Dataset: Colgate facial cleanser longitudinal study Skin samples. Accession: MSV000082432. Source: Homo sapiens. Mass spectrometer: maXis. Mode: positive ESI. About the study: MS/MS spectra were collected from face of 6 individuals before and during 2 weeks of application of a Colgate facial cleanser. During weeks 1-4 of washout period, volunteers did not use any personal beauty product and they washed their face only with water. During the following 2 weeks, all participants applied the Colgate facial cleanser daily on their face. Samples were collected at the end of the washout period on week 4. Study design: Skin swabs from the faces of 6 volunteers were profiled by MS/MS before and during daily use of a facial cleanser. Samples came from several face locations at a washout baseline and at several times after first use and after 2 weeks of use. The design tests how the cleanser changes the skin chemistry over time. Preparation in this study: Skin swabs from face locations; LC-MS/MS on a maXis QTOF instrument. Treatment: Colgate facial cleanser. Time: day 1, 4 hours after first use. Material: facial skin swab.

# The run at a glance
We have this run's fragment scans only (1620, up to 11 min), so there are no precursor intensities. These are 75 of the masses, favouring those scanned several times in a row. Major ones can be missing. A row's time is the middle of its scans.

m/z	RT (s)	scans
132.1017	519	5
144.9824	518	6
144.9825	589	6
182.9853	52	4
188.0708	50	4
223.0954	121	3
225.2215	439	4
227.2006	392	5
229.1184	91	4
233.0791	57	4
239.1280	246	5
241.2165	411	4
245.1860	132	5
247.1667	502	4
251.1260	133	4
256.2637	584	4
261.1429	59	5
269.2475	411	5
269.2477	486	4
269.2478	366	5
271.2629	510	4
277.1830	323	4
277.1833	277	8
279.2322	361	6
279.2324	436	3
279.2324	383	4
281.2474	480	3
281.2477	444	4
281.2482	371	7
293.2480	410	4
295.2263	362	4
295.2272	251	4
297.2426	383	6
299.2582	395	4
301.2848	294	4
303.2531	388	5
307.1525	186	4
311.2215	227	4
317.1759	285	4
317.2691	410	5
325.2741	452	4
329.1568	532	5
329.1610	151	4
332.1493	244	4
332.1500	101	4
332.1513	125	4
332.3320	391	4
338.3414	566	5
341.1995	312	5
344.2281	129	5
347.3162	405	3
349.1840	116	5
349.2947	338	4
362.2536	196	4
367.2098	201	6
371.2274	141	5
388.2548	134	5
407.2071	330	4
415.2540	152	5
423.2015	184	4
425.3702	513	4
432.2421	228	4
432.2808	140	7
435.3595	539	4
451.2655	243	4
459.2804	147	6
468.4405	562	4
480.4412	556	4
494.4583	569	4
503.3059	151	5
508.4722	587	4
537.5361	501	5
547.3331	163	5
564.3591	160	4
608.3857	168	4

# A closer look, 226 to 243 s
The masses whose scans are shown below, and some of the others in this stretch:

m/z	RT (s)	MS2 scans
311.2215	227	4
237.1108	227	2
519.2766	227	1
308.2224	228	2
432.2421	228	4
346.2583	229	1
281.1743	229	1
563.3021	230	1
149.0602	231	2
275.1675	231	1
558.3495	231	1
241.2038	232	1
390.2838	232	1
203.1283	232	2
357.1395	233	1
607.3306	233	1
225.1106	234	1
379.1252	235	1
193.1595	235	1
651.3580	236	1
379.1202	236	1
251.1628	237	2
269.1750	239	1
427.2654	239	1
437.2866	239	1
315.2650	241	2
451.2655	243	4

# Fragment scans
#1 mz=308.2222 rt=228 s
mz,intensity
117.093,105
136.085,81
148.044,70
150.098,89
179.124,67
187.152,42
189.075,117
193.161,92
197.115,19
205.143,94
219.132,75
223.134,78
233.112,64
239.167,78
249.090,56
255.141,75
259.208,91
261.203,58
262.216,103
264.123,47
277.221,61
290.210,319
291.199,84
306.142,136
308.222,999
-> Ion C18H30NO3+, likely [M+H]+ of C18H29NO3; structure open.

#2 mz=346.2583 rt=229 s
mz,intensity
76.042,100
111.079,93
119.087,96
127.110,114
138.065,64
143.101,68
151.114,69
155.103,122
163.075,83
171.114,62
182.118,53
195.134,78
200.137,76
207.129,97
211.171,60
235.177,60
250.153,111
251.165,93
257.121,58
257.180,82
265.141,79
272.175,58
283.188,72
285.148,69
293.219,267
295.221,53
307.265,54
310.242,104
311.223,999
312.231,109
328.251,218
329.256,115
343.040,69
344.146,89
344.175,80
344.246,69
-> Tentative composition C18H36NO5+. Confidence 0.60.
Annotated peaks:
  328.251 C18H34NO4+
  311.223 C18H31O4+
  283.188 C16H27O4+
  251.165 C15H23O3+
  211.171 C13H23O2+
  182.118 C10H16NO2+
  163.075 C10H11O2+

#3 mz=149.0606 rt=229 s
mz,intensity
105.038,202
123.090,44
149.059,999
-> Tentative composition C9H9O2+. May be an in-source fragment.

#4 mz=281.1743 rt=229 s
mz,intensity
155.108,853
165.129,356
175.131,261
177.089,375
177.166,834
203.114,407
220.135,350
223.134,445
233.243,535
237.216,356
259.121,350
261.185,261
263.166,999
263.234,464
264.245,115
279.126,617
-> Composition C16H25O4+; not identified further.

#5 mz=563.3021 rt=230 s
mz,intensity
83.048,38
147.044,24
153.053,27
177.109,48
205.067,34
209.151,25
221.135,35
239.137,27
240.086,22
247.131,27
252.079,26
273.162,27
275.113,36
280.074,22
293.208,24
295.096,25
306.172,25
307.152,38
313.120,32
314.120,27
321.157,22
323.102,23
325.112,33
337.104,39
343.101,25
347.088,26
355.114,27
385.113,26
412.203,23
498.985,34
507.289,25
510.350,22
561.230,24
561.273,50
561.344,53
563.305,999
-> Tentative composition C27H47O12+. A better scan would help confirm this.

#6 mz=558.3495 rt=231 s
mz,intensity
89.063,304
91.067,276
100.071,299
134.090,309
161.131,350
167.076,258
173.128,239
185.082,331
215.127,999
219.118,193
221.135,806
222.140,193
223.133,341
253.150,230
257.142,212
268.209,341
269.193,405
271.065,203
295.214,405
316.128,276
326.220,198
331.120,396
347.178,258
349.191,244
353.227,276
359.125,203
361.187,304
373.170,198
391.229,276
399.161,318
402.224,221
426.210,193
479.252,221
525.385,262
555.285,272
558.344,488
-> Composition C25H52NO12+; not identified further. A better scan would help confirm this. Much of the strong signal is not assigned to this ion.

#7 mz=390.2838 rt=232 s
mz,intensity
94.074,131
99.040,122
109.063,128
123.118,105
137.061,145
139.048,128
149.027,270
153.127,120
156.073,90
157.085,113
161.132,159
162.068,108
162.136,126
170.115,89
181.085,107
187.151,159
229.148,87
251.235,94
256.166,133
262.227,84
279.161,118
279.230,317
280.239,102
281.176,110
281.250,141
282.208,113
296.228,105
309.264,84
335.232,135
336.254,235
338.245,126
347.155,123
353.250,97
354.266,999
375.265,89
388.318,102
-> Tentative composition C20H40NO6+. A better scan would help confirm this. Confidence 0.80.
Candidates for C20H39NO6 [M+H]+, with the chance of each:
  sphingofungin B, CCCCCCC(O)CCCCCCC=CC(O)C(O)C(O)C(N)C(=O)O (0.10)
  not listed (0.90)
Annotated peaks:
  354.266 C20H36NO4+
  336.254 C20H34NO3+
  279.230 C18H31O2+
  251.235 C17H31O+
  181.085 C10H13O3+
  161.132 C12H17+
  157.085 C8H13O3+
  153.127 C10H17O+
  137.061 C8H9O2+
  123.118 C9H15+

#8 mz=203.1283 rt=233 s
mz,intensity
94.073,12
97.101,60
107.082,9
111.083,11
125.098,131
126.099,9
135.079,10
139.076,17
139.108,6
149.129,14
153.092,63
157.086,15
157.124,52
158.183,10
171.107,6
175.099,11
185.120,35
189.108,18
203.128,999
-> Ion C10H19O4+, likely [M+H]+ of C10H18O4; structure open. A better scan would help confirm this. Confidence 0.91.
Candidates for C10H18O4 [M+H]+, with the chance of each:
  COC(=O)CCCCCCCC(=O)O (0.41)
  Sebacic acid, O=C(O)CCCCCCCCC(=O)O (0.19)
  not listed (0.40)
Annotated peaks:
  203.128 C10H19O4+ (precursor)
  157.124 C9H17O2+
  157.086 C8H13O3+
  153.092 C9H13O2+
  139.076 C8H11O2+
  97.101 C7H13+

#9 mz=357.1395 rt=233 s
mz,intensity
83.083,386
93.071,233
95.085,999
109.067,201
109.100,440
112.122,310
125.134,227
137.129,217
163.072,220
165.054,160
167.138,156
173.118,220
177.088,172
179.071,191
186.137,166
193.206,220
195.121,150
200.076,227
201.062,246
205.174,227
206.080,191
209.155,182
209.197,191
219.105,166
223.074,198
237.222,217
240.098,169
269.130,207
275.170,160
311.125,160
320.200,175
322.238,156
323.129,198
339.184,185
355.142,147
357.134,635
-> Low-mass fragments fit 95.085 C7H11+, 93.071 C7H9+. No confident formula. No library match.

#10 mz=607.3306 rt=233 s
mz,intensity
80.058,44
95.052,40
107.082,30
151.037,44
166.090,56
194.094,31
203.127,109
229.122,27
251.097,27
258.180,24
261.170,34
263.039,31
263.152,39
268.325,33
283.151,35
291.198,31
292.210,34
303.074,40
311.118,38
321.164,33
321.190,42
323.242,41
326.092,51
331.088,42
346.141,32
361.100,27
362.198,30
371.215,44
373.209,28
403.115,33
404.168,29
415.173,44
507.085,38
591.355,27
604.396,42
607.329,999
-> Tentative composition C27H52NaO13+. Another ion of the same compound would help confirm this.

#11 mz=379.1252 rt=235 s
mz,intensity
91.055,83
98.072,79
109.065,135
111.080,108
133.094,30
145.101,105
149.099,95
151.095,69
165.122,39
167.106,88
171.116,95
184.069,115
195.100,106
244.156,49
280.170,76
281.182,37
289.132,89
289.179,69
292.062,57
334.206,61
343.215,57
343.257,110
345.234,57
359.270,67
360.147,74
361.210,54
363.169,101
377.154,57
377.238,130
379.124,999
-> Low-mass fragments fit 165.122 C6H17N2O3+, 145.101 C11H13+, 91.055 C7H7+. Often a marker: 91.055 (benzyl or tropylium); isomers are possible. No confident formula. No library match.

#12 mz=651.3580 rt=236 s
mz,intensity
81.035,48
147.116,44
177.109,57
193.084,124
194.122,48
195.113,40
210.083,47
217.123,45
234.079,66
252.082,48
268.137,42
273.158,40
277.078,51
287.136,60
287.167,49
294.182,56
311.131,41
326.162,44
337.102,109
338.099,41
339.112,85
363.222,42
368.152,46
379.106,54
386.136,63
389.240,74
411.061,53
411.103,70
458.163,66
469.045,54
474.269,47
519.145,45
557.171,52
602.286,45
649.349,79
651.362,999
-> Tentative composition C29H56NaO14+. Another ion of the same compound would help confirm this.

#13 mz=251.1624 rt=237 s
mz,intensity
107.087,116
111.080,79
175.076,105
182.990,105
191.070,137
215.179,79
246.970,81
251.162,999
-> Tentative composition C13H24NaO3+. A better scan would help confirm this.

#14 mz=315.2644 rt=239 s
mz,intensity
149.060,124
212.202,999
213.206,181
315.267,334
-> Tentatively 2-[3-(decanoylamino)propyl-dimethylazaniumyl]acetate, CCCCCCCCCC(=O)NCCC[N+](C)(C)CC(=O)[O-] (C17H34N2O3, [M+H]+). Confidence 0.53.
Candidates for C17H34N2O3 [M+H]+, with the chance of each:
  2-[3-(decanoylamino)propyl-dimethylazaniumyl]acetate, CCCCCCCCCC(=O)NCCC[N+](C)(C)CC(=O)[O-] (0.53)
  not listed (0.47)
Annotated peaks:
  315.267 C17H35N2O3+ (precursor)
  212.202 C13H26NO+
  149.060 C9H9O2+

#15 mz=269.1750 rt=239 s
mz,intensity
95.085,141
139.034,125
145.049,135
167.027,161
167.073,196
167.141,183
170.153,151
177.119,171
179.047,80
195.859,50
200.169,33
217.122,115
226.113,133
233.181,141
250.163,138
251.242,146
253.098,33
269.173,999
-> Composition C15H25O4+; not identified further. A better scan would help confirm this.

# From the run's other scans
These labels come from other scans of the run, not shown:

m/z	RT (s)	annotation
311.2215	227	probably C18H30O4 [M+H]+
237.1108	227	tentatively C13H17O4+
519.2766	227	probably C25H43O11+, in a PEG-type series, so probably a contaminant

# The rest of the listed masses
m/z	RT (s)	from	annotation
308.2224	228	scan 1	probably C18H29NO3 [M+H]+
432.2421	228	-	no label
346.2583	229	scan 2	tentatively C18H36NO5+
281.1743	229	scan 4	probably C16H25O4+
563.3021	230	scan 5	tentatively C27H47O12+, in a PEG-type series, so probably a contaminant
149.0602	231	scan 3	tentatively C9H9O2+
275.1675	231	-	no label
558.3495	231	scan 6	probably C25H52NO12+ (the spectrum may be mixed)
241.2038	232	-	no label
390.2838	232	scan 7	tentatively C20H40NO6+
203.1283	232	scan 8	probably C10H18O4 [M+H]+
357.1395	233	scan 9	no label
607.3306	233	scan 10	tentatively C27H52NaO13+, in a PEG-type series, so probably a contaminant
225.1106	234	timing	probably [M+Na]+ of the molecule that gives 203.1283 (C10H18O4)
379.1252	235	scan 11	no label
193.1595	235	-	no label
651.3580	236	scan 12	tentatively C29H56NaO14+, in a PEG-type series, so probably a contaminant
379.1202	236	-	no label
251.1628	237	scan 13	tentatively C13H24NaO3+
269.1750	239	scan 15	probably C15H25O4+
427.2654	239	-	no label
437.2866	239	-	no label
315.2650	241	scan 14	tentatively 2-[3-(decanoylamino)propyl-dimethylazaniumyl]acetate, C17H34N2O3 [M+H]+, usually a lab contaminant
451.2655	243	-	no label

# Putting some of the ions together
- At 232 s, 2 masses probably come from one molecule, C10H18O4: 203.1283 [M+H]+ and 225.1106 [M+Na]+.